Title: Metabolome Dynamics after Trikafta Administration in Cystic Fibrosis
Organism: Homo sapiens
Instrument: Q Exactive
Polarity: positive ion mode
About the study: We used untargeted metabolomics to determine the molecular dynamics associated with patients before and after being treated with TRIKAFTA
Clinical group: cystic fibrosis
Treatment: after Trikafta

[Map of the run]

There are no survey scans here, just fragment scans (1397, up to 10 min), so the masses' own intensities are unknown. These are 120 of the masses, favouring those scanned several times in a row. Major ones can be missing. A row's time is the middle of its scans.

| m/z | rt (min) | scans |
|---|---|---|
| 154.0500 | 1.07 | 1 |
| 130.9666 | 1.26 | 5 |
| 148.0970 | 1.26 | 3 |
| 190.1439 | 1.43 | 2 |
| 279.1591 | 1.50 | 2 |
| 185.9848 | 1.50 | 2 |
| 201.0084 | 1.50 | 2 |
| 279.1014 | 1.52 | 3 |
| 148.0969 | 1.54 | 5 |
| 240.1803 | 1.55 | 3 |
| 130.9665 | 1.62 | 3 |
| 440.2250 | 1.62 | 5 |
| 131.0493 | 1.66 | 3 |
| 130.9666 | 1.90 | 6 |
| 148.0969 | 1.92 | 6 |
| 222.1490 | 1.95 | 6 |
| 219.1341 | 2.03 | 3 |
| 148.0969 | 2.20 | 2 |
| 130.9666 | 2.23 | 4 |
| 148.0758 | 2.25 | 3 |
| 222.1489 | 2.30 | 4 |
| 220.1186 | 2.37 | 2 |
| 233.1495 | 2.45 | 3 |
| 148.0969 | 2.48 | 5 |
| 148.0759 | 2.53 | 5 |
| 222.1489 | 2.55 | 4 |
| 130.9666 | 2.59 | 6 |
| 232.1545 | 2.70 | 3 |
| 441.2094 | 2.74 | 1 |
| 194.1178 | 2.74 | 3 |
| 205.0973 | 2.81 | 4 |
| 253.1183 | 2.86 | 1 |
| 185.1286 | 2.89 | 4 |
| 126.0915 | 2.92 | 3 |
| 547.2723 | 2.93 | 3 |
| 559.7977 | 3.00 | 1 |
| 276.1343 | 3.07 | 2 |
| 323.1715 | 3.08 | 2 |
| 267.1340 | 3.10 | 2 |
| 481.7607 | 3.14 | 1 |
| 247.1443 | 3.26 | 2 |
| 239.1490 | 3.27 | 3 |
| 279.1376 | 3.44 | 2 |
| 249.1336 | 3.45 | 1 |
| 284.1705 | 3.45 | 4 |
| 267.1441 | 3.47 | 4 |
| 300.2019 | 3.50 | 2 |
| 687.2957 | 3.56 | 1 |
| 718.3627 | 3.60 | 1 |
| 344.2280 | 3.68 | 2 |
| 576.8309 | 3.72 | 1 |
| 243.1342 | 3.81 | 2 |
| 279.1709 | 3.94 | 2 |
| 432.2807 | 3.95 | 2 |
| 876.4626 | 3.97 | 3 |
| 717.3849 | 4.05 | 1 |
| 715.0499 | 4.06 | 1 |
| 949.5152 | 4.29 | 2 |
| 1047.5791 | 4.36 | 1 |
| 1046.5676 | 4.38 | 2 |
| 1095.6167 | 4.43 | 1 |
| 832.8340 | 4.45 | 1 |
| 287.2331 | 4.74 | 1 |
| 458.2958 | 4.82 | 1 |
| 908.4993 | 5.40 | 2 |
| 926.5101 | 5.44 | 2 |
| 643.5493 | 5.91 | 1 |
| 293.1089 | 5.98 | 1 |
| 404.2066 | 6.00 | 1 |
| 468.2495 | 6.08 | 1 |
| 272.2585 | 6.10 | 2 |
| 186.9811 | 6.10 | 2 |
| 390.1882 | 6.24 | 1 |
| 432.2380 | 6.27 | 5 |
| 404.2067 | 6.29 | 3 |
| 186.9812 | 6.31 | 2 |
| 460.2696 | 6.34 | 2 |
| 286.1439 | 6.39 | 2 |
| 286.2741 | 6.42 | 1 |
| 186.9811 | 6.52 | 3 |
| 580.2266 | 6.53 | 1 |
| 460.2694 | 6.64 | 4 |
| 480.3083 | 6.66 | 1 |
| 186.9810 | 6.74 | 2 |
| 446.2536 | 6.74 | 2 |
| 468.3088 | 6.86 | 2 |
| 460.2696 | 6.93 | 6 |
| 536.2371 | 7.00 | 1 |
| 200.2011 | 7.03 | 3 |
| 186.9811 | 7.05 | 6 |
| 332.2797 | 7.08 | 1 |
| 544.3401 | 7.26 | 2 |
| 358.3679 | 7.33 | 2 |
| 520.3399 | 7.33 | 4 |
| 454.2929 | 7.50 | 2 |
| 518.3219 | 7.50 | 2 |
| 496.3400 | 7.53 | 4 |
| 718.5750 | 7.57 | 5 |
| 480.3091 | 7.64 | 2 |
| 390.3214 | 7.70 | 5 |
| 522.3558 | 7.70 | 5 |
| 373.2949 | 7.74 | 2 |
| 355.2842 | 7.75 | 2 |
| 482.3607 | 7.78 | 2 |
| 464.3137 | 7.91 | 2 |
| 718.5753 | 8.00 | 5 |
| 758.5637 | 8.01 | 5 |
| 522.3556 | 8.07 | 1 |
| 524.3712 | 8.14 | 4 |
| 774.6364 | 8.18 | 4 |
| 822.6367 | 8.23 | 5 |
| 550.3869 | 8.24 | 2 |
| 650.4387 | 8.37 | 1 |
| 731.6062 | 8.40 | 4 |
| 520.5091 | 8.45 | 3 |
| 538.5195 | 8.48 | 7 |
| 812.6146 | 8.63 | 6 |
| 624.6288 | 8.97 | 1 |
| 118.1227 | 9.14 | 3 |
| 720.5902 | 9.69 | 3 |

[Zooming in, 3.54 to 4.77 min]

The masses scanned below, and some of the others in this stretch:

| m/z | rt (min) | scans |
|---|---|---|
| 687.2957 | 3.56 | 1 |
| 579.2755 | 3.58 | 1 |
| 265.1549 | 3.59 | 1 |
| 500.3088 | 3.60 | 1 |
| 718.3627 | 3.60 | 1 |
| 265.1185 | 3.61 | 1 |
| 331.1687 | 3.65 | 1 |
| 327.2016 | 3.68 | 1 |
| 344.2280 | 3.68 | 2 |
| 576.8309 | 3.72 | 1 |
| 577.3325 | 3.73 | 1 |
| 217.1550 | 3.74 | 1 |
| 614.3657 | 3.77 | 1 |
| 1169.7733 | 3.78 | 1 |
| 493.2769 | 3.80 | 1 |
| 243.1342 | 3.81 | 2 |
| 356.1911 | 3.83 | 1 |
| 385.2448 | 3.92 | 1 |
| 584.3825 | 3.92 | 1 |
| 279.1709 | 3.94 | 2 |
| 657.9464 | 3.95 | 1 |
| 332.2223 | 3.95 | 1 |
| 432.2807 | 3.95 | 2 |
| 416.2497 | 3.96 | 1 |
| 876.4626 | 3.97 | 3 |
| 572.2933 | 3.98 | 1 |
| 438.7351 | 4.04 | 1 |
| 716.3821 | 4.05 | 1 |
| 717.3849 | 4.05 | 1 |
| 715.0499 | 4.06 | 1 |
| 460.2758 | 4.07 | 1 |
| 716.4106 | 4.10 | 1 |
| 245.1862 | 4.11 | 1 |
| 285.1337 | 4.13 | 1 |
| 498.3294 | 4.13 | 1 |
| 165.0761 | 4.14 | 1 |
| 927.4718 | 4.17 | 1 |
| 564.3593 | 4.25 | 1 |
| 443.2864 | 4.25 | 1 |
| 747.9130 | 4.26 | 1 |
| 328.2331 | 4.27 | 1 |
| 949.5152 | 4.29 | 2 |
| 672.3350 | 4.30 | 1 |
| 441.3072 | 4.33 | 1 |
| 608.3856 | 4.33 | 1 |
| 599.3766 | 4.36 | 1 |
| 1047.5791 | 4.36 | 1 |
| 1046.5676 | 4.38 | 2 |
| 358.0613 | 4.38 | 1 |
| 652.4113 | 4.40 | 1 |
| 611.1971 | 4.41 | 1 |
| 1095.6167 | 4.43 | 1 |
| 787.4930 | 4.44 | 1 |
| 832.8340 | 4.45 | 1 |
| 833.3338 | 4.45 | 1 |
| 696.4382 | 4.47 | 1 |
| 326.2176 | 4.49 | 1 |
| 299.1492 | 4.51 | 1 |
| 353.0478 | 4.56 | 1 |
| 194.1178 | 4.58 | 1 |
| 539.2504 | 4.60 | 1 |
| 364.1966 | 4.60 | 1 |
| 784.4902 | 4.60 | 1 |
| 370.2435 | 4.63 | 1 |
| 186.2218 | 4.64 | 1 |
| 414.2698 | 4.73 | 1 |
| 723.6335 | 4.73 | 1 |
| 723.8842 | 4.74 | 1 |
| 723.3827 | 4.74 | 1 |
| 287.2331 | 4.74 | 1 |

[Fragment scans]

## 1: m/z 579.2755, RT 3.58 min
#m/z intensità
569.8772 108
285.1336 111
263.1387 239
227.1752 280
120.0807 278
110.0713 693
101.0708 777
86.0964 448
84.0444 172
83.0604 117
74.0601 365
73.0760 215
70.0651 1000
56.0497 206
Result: Small ions: 120.0807 C8H10N+, 110.0713 C5H8N3+, 101.0708 C4H9N2O+, 86.0964 C5H12N+, 84.0444 C4H6NO+, 83.0604 C4H7N2+, 74.0601 C3H8NO+, 73.0760 C3H9N2+, 70.0651 C4H8N+, 56.0497 C3H6N+. Commonly read as 120.0807 (phenylalanine immonium), 110.0713 (histidine immonium), 86.0964 (leucine or isoleucine immonium), though other structures fit. Ranked ion formulas (unconfirmed): C24H40N6NaO9+, score 0.18.

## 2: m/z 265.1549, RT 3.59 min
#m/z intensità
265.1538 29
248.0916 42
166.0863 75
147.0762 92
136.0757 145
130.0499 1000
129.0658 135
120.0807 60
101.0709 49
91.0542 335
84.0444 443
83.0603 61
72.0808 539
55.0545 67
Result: Ion formula C14H21N2O3+; adduct and structure open. (p = 0.99). Class: Carboxylic acids and derivatives.
Peak assignments: 55.0545 = C4H7+ | 72.0808 = C4H10N+ | 83.0603 = C4H7N2+ | 84.0444 = C4H6NO+ | 91.0542 = C7H7+ | 101.0709 = C4H9N2O+ | 120.0807 = C8H10N+ | 129.0658 = C5H9N2O2+ | 130.0499 = C5H8NO3+ | 136.0757 = C8H10NO+ | 147.0762 = C5H11N2O3+ | 166.0863 = C9H12NO2+ | 265.1538 = C14H21N2O3+ (precursor)

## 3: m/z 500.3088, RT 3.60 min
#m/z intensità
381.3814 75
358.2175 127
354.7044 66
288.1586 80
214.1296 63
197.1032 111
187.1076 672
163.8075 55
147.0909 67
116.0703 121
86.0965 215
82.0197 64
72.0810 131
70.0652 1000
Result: Ion C23H42N5O7+, likely [M+H]+ of C23H41N5O7; structure open. (p = 0.95). Class: Polypeptides.
Peak assignments: 70.0652 = C4H8N+ | 72.0810 = C4H10N+ | 86.0965 = C5H12N+ | 116.0703 = C5H10NO2+ | 147.0909 = C9H11N2+ | 187.1076 = C8H15N2O3+ | 197.1032 = C8H13N4O2+ | 214.1296 = C8H16N5O2+
Candidates for C23H41N5O7 [M+H]+, with the chance of each: CC(C)CC(N)C(=O)NC(C(=O)NC(C(=O)N1CCCC1C(=O)NC(C)C(=O)O)C(C)O)C(C)C (in silico) 0.07 | CC(C)CC(NC(=O)C(N)C(C)C)C(=O)NC(C(=O)N1CCCC1C(=O)NC(C)C(=O)O)C(C)O (in silico) 0.04 | not listed 0.89

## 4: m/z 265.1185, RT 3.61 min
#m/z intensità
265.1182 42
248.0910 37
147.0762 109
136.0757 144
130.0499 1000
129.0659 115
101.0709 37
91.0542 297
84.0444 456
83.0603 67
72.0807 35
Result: Neutral formula C13H16N2O4 ([M+H]+); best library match Phenylacetylglutamine, SMILES C(CC(N)=O)C(NC(=O)Cc1ccccc1)C(=O)O. Compound class: Carboxylic acids and derivatives.
Peak assignments: 83.0603 = C4H7N2+ | 84.0444 = C4H6NO+ | 91.0542 = C7H7+ benzyl/tropylium | 101.0709 = C4H9N2O+ | 129.0659 = C5H9N2O2+ | 130.0499 = C5H8NO3+ (piece *C(CCC(N)=O)C(=O)O) | 136.0757 = C8H10NO+ (piece *NC(=O)Cc1ccccc1) | 147.0762 = C5H11N2O3+ (piece *NC(CCC(N)=O)C(=O)O) | 248.0910 = C13H14NO4+ | 265.1182 = C13H17N2O4+ (precursor)

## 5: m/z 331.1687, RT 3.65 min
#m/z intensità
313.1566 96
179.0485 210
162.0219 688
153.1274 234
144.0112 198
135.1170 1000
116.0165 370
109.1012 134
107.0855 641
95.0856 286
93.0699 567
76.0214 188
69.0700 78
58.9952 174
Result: Ion formula C15H27N2O4S+; adduct and structure open. (p = 0.95).
Peak assignments: 58.9952 = C2H3S+ | 69.0700 = C5H9+ | 76.0214 = C2H6NS+ | 93.0699 = C7H9+ | 95.0856 = C7H11+ | 107.0855 = C8H11+ | 109.1012 = C8H13+ | 116.0165 = C4H6NOS+ | 135.1170 = C10H15+ | 144.0112 = C5H6NO2S+ | 153.1274 = C10H17O+ | 162.0219 = C5H8NO3S+

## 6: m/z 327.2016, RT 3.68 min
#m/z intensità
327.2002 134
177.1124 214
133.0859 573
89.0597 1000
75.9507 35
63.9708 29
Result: [M+H]+ of C14H30O8: heptaethylene glycol, OCCOCCOCCOCCOCCOCCOCCO. (p = 0.97).
Peak assignments: 89.0597 = C4H9O2+ (piece *CCOCCO) | 133.0859 = C6H13O3+ (piece *CCOCCOCCO) | 177.1124 = C8H17O4+ (piece *CCOCCOCCOCCO) | 327.2002 = C14H31O8+ (precursor)
Candidates for C14H30O8 [M+H]+, with the chance of each: heptaethylene glycol, OCCOCCOCCOCCOCCOCCOCCO 0.97 | not listed 0.03

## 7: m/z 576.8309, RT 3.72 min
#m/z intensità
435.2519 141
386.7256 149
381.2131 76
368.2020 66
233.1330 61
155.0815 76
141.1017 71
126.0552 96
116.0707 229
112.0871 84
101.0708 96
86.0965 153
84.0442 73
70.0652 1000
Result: Small ions: 155.0815 C7H11N2O2+, 141.1017 C7H13N2O+, 126.0552 C6H8NO2+, 116.0707 C5H10NO2+, 112.0871 C5H10N3+, 101.0708 C4H9N2O+, 86.0965 C5H12N+, 84.0442 C4H6NO+, 70.0652 C4H8N+. Commonly read as 86.0965 (leucine or isoleucine immonium), 70.0652 (proline immonium), though other structures fit.

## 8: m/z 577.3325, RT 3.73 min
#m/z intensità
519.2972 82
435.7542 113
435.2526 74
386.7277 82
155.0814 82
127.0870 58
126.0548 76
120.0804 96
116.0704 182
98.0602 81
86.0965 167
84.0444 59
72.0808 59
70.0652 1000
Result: Small ions: 155.0814 C7H11N2O2+, 127.0870 C6H11N2O+, 126.0548 C6H8NO2+, 120.0804 C8H10N+, 116.0704 C5H10NO2+, 98.0602 C5H8NO+, 86.0965 C5H12N+, 84.0444 C4H6NO+, 72.0808 C4H10N+, 70.0652 C4H8N+. Commonly read as 86.0965 (leucine or isoleucine immonium), 70.0652 (proline immonium), though other structures fit.

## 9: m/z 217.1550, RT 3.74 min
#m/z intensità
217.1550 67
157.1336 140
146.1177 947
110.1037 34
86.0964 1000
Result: Ion C10H21N2O3+, likely [M+H]+ of C10H20N2O3; structure open. (p = 0.99).
Peak assignments: 86.0964 = C5H12N+ | 146.1177 = C7H16NO2+ | 157.1336 = C8H17N2O+ | 217.1550 = C10H21N2O3+ (precursor)

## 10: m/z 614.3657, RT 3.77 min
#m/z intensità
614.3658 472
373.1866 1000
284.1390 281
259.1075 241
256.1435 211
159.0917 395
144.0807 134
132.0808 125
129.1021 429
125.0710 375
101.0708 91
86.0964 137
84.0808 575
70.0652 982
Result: Ion C31H48N7O6+, likely [M+H]+ of C31H47N7O6; structure open. (p = 0.98).
Peak assignments: 70.0652 = C4H8N+ | 84.0808 = C5H10N+ | 86.0964 = C5H12N+ | 101.0708 = C4H9N2O+ | 125.0710 = C6H9N2O+ | 129.1021 = C6H13N2O+ | 132.0808 = C9H10N+ | 144.0807 = C10H10N+ | 159.0917 = C10H11N2+ | 256.1435 = C15H18N3O+ | 259.1075 = C14H15N2O3+ | 284.1390 = C16H18N3O2+ | 373.1866 = C19H25N4O4+ | 614.3658 = C31H48N7O6+ (precursor)

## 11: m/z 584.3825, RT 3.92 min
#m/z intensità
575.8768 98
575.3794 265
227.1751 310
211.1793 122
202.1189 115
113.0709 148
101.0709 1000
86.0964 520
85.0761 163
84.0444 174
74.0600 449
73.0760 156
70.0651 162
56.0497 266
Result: Small ions: 113.0709 C5H9N2O+, 101.0709 C4H9N2O+, 86.0964 C5H12N+, 85.0761 C4H9N2+, 84.0444 C4H6NO+, 74.0600 C3H8NO+, 73.0760 C3H9N2+, 70.0651 C4H8N+, 56.0497 C3H6N+. Commonly read as 86.0964 (leucine or isoleucine immonium), 84.0444 (glutamate or glutamine fragment), 70.0651 (proline immonium), though other structures fit.

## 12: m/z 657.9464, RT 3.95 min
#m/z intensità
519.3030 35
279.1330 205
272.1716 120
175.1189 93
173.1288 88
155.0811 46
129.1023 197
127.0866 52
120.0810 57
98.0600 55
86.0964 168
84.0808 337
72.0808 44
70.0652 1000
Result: Small ions: 173.1288 C8H17N2O2+, 129.1023 C6H13N2O+, 127.0866 C6H11N2O+, 120.0810 C8H10N+, 98.0600 C5H8NO+, 86.0964 C5H12N+, 84.0808 C5H10N+, 70.0652 C4H8N+. Commonly read as 86.0964 (leucine or isoleucine immonium), 84.0808 (lysine or pipecolate immonium), 70.0652 (proline immonium), though other structures fit.

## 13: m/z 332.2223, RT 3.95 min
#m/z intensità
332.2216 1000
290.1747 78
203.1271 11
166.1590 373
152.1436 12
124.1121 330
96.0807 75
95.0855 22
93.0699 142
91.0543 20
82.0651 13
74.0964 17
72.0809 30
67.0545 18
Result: Ion C20H30NO3+, likely [M]+ of C20H30NO3; structure open. (p = 0.97). Class: Tropane alkaloids.
Peak assignments: 67.0545 = C5H7+ | 72.0809 = C4H10N+ | 74.0964 = C4H12N+ | 91.0543 = C7H7+ | 93.0699 = C7H9+ | 95.0855 = C7H11+ | 96.0807 = C6H10N+ | 124.1121 = C8H14N+ | 166.1590 = C11H20N+ | 290.1747 = C17H24NO3+ | 332.2216 = C20H30NO3+ (precursor)

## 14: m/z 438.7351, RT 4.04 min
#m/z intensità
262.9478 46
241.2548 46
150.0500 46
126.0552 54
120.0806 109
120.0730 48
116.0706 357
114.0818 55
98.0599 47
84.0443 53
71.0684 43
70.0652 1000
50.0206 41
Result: Small ions: 126.0552 C6H8NO2+, 120.0806 C8H10N+, 116.0706 C5H10NO2+, 84.0443 C4H6NO+, 70.0652 C4H8N+. Commonly read as 70.0652 (proline immonium), though other structures fit.

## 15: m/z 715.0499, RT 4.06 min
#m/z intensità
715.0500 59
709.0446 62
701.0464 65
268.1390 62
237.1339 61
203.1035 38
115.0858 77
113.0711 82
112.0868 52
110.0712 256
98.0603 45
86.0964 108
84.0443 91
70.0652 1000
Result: Small ions: 113.0711 C5H9N2O+, 112.0868 C5H10N3+, 110.0712 C5H8N3+, 86.0964 C5H12N+, 84.0443 C4H6NO+, 70.0652 C4H8N+. Commonly read as 110.0712 (histidine immonium), 70.0652 (proline immonium), though other structures fit.

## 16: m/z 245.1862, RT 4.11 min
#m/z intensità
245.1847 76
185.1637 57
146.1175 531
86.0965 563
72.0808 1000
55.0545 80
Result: Ion C12H25N2O3+, likely [M+H]+ of C12H24N2O3; structure open. (p = 1.00).
Peak assignments: 55.0545 = C4H7+ | 72.0808 = C4H10N+ | 86.0965 = C5H12N+ | 146.1175 = C7H16NO2+ | 245.1847 = C12H25N2O3+ (precursor)

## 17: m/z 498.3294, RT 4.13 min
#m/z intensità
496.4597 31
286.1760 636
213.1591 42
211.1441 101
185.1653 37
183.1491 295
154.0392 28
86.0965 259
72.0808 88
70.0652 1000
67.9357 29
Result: Ion C24H44N5O6+, likely [M+H]+ of C24H43N5O6; structure open. (p = 0.99). Class: Polypeptides.
Peak assignments: 70.0652 = C4H8N+ | 72.0808 = C4H10N+ | 86.0965 = C5H12N+ | 183.1491 = C10H19N2O+ | 211.1441 = C11H19N2O2+ | 213.1591 = C11H21N2O2+ | 286.1760 = C13H24N3O4+
Candidates for C24H43N5O6 [M+H]+, with the chance of each: CC(C)CC(N)C(=O)NC(C(=O)N1CCCC1C(=O)NC(CC(C)C)C(=O)NCC(=O)O)C(C)C (in silico) 0.07 | CCC(C)C(N)C(=O)NC(C(=O)N1CCCC1C(=O)NC(CC(C)C)C(=O)NCC(=O)O)C(C)C (in silico) 0.03 | not listed 0.90

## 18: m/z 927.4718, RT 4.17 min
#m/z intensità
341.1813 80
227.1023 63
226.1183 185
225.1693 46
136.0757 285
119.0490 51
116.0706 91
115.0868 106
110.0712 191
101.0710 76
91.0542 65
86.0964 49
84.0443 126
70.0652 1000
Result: Small ions: 136.0757 C8H10NO+, 116.0706 C5H10NO2+, 115.0868 C5H11N2O+, 110.0712 C5H8N3+, 101.0710 C4H9N2O+, 91.0542 C7H7+, 84.0443 C4H6NO+, 70.0652 C4H8N+. Commonly read as 136.0757 (tyrosine immonium), 110.0712 (histidine immonium), 70.0652 (proline immonium), though other structures fit.

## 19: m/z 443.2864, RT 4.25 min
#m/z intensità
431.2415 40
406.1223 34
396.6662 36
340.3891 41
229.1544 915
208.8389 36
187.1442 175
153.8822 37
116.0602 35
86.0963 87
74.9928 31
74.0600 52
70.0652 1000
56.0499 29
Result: Ion C21H39N4O6+, likely [M+H]+ of C21H38N4O6; structure open. (p = 0.98).
Peak assignments: 70.0652 = C4H8N+ | 74.0600 = C3H8NO+ | 86.0963 = C5H12N+ | 187.1442 = C9H19N2O2+ | 229.1544 = C11H21N2O3+

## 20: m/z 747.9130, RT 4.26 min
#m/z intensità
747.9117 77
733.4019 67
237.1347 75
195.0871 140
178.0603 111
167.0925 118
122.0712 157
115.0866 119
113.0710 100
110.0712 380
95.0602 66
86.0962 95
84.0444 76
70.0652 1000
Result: Small ions: 167.0925 C7H11N4O+, 122.0712 C6H8N3+, 115.0866 C5H11N2O+, 113.0710 C5H9N2O+, 110.0712 C5H8N3+, 95.0602 C5H7N2+, 86.0962 C5H12N+, 84.0444 C4H6NO+, 70.0652 C4H8N+. Commonly read as 110.0712 (histidine immonium), 70.0652 (proline immonium), though other structures fit.

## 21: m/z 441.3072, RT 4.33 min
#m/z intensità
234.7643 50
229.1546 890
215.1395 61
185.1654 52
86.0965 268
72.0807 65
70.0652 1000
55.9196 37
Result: Ion C22H41N4O5+, likely [M+H]+ of C22H40N4O5; structure open. (p = 0.99).
Peak assignments: 70.0652 = C4H8N+ | 72.0807 = C4H10N+ | 86.0965 = C5H12N+ | 185.1654 = C10H21N2O+ | 215.1395 = C10H19N2O3+ | 229.1546 = C11H21N2O3+
Candidates for C22H40N4O5 [M+H]+, with the chance of each: CCC(C)C(N)C(=O)NC(C(=O)N1CCCC1C(=O)NC(C(=O)O)C(C)CC)C(C)C (in silico) 0.13 | not listed 0.87

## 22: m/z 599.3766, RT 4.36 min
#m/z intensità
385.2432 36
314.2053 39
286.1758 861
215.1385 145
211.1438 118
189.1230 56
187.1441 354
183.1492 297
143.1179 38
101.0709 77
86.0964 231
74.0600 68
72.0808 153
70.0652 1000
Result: Ion C28H51N6O8+, likely [M+H]+ of C28H50N6O8; structure open. (p = 0.98). Class: Polypeptides.
Peak assignments: 70.0652 = C4H8N+ | 72.0808 = C4H10N+ | 74.0600 = C3H8NO+ | 86.0964 = C5H12N+ | 101.0709 = C4H9N2O+ | 183.1492 = C10H19N2O+ | 187.1441 = C9H19N2O2+ | 189.1230 = C8H17N2O3+ | 211.1438 = C11H19N2O2+ | 215.1385 = C10H19N2O3+ | 286.1758 = C13H24N3O4+

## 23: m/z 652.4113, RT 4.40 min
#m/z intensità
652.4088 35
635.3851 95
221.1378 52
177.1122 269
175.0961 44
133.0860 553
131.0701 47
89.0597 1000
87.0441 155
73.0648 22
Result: [M+NH4]+ of C28H58O15. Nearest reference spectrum HO-PEG14-OH, OCCOCCOCCOCCOCCOCCOCCOCCOCCOCCOCCOCCOCCOCCO; the fit is partial, so an isomer is as likely.
Peak assignments: 73.0648 = C4H9O+ | 87.0441 = C4H7O2+ | 89.0597 = C4H9O2+ | 131.0701 = C6H11O3+ | 133.0860 = C6H13O3+ | 175.0961 = C8H15O4+ | 177.1122 = C8H17O4+ | 221.1378 = C10H21O5+ | 635.3851 = C28H59O15+ | 652.4088 = C28H62NO15+ (precursor)

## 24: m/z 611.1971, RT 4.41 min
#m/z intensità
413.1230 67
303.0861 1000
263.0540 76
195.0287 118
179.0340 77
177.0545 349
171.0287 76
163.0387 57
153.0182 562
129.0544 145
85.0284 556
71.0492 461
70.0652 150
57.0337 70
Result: Level 2: Hesperidin | C28H34O15 | [M+H]+ | COc1ccc(C2CC(=O)c3c(O)cc(OC4OC(COC5OC(C)C(O)C(O)C5O)C(O)C(O)C4O)cc3O2)cc1O Alternative with the same formula: Neohesperidin (COc1ccc(C2CC(=O)c3c(O)cc(OC4OC(CO)C(O)C(O)C4OC4OC(C)C(O)C(O)C4O)cc3O2)cc1O).
Peak assignments: 57.0337 = C3H5O+ | 71.0492 = C4H7O+ | 85.0284 = C4H5O2+ | 129.0544 = C6H9O3+ | 153.0182 = C7H5O4+ | 163.0387 = C9H7O3+ | 171.0287 = C7H7O5+ | 177.0545 = C10H9O3+ | 179.0340 = C9H7O4+ | 195.0287 = C9H7O5+ | 263.0540 = C13H11O6+ | 303.0861 = C16H15O6+ | 413.1230 = C22H21O8+

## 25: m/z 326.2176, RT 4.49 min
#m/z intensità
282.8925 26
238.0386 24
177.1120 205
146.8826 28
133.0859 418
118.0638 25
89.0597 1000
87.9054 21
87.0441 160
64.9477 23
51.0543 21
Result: Ion C14H32NO7+, likely [M+NH4]+ of C14H28O7; structure open. (p = 0.91).
Peak assignments: 87.0441 = C4H7O2+ | 89.0597 = C4H9O2+ | 133.0859 = C6H13O3+ | 177.1120 = C8H17O4+
Candidates, with the chance of each: 21-Crown-7, C1COCCOCCOCCOCCOCCOCCO1 as [M+NH4]+ 0.45 | C=COCCOCCOCCOCCOCCOCCO as [M+NH4]+ 0.12 | 2-methyl-1,3,6,9,12,15,18-heptaoxacycloicosane, CC1OCCOCCOCCOCCOCCOCCO1 as [M+NH4]+ 0.07 | NCCOCCOCCOCCOCCOCCOCCO as [M+H]+ 0.03 | not listed 0.33

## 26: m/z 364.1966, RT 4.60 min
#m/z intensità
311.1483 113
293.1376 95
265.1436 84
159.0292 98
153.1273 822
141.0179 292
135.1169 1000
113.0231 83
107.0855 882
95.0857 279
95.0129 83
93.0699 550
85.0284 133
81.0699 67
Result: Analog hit: 2-[(2E)-4-hydroxy-3,7-dimethylocta-2,6-dienoxy]-6-(hydroxymethyl)oxane-3,4,5-triol | CC(C)=CCC(O)C(C)=CCOC1OC(CO)C(O)C(O)C1O | [M+NH4]+ | delta +13.9793 | +O -H2. So [M+NH4]+ of C16H26O8. The formula is firmer than the structure.
Peak assignments: 81.0699 = C6H9+ | 85.0284 = C4H5O2+ | 93.0699 = C7H9+ | 95.0129 = C5H3O2+ | 95.0857 = C7H11+ | 107.0855 = C8H11+ | 135.1169 = C10H15+ | 141.0179 = C6H5O4+ | 153.1273 = C10H17O+ | 159.0292 = C6H7O5+

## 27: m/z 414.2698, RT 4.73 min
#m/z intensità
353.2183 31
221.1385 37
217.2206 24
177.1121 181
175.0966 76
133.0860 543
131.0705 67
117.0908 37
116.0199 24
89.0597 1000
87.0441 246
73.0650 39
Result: Ion formula C18H40NO9+; adduct and structure open. (p = 0.99). Class: Organooxygen compounds.
Peak assignments: 87.0441 = C4H7O2+ | 89.0597 = C4H9O2+ | 131.0705 = C6H11O3+ | 133.0860 = C6H13O3+ | 175.0966 = C8H15O4+ | 177.1121 = C8H17O4+
Candidates, with the chance of each: C=COCCOCCOCCOCCOCCOCCOCCOCCO as [M+NH4]+ 0.45 | NCCOCCOCCOCCOCCOCCOCCOCCOCCO as [M+H]+ 0.21 | CCCC(=O)OCCOCCOCCOCCOCCOCCOCCO as [M+NH4]+ 0.04 | not listed 0.30

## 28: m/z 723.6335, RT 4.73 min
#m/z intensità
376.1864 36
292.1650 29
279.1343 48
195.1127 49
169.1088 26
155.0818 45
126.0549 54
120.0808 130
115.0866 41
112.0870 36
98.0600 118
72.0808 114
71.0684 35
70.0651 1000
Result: Small ions: 126.0549 C6H8NO2+, 120.0808 C8H10N+, 98.0600 C5H8NO+, 72.0808 C4H10N+, 70.0651 C4H8N+. Commonly read as 70.0651 (proline immonium), though other structures fit.

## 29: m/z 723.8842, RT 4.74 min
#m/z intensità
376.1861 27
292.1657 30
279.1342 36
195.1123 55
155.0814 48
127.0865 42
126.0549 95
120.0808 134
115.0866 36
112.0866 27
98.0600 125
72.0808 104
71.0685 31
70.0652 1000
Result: Small ions: 126.0549 C6H8NO2+, 120.0808 C8H10N+, 98.0600 C5H8NO+, 72.0808 C4H10N+, 70.0652 C4H8N+. Commonly read as 70.0652 (proline immonium), though other structures fit.

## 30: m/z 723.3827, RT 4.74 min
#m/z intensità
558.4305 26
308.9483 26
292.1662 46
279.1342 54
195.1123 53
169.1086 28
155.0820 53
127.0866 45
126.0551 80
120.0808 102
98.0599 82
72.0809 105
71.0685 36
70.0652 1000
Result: Ion formula C36H51N8O8+; adduct and structure open. (p = 0.98).
Peak assignments: 70.0652 = C4H8N+ | 72.0809 = C4H10N+ | 98.0599 = C5H8NO+ | 120.0808 = C8H10N+ | 126.0551 = C6H8NO2+ | 127.0866 = C6H11N2O+ | 155.0820 = C7H11N2O2+ | 195.1123 = C10H15N2O2+ | 279.1342 = C14H19N2O4+ | 292.1662 = C15H22N3O3+

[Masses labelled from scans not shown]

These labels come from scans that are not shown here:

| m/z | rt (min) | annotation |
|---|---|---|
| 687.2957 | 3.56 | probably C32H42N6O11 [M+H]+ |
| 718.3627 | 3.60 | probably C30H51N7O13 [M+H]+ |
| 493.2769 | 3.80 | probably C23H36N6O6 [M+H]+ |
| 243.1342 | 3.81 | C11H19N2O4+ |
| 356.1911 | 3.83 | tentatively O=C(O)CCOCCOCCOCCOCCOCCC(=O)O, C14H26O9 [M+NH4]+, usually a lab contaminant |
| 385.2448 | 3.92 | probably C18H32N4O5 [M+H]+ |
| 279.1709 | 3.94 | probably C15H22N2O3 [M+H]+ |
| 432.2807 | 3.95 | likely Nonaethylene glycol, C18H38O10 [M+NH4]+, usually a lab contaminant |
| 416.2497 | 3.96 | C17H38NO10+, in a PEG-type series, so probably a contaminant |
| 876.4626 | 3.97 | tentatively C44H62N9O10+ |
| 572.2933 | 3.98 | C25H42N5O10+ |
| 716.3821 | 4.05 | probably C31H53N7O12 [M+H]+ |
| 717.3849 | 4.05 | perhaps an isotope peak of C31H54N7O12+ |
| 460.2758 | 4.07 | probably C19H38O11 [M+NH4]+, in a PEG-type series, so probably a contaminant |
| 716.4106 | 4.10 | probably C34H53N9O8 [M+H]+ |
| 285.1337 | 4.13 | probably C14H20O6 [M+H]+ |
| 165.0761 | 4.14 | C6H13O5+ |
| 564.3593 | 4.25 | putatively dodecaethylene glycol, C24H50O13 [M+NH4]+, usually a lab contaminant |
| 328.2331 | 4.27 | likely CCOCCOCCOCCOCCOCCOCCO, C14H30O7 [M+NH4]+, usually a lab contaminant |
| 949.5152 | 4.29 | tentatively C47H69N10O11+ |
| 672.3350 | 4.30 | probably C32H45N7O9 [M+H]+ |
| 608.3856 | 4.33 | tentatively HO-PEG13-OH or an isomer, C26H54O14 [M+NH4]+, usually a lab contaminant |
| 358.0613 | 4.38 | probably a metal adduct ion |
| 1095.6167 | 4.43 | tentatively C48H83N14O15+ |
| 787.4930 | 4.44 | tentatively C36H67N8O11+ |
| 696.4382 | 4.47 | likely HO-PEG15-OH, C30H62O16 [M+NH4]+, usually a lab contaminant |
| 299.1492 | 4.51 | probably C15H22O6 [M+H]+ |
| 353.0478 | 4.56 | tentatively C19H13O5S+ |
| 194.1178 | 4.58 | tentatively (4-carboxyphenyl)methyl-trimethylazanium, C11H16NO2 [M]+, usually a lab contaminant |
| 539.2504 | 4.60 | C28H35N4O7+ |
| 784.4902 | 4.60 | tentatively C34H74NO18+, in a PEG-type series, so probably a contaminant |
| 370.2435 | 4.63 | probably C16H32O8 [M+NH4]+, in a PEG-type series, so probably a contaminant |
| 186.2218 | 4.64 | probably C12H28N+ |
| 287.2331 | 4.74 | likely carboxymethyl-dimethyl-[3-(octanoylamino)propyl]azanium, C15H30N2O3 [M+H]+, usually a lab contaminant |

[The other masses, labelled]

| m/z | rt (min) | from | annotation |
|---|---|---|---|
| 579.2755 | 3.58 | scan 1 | unlabelled |
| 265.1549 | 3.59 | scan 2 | C14H21N2O3+ |
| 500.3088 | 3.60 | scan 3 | probably C23H41N5O7 [M+H]+ |
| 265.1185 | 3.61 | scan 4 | putatively Phenylacetylglutamine, C13H16N2O4 [M+H]+ |
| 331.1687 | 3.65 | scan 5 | C15H27N2O4S+ |
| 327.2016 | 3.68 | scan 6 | heptaethylene glycol, C14H30O8 [M+H]+, usually a lab contaminant |
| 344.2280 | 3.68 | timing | probably [M+NH4]+ of the molecule that gives 327.2016 (heptaethylene glycol), usually a lab contaminant |
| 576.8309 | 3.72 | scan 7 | unlabelled |
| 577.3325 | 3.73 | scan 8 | unlabelled |
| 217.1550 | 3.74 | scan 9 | probably C10H20N2O3 [M+H]+ |
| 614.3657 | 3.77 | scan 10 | probably C31H47N7O6 [M+H]+ |
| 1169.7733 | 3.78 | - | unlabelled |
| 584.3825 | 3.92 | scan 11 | unlabelled |
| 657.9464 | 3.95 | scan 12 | unlabelled |
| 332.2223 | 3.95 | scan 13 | probably C20H30NO3 [M]+ |
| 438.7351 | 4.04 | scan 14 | unlabelled |
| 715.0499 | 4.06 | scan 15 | unlabelled |
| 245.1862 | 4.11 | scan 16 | probably C12H24N2O3 [M+H]+ |
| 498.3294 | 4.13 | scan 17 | probably C24H43N5O6 [M+H]+ |
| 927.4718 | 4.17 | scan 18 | unlabelled |
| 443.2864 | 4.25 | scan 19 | probably C21H38N4O6 [M+H]+ |
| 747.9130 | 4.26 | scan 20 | unlabelled |
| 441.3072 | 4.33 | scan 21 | probably C22H40N4O5 [M+H]+ |
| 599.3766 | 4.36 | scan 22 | probably C28H50N6O8 [M+H]+ |
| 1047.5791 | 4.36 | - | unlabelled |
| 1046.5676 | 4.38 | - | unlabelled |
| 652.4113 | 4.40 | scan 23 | tentatively HO-PEG14-OH or an isomer, C28H58O15 [M+NH4]+, usually a lab contaminant |
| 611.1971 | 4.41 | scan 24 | putatively Hesperidin or an isomer, C28H34O15 [M+H]+ |
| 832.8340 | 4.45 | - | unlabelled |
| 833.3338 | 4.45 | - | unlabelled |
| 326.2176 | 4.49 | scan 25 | probably C14H28O7 [M+NH4]+, in a PEG-type series, so probably a contaminant |
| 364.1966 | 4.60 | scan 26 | probably C16H26O8 [M+NH4]+ |
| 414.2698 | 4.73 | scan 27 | C18H40NO9+, in a PEG-type series, so probably a contaminant |
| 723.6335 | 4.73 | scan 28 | unlabelled |
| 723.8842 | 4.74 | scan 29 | unlabelled |
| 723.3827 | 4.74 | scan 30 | C36H51N8O8+ |

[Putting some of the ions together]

- At 3.68 min, 2 masses probably come from one molecule, heptaethylene glycol (C14H30O8), usually a lab contaminant: 327.2016 [M+H]+ and 344.2280 [M+NH4]+.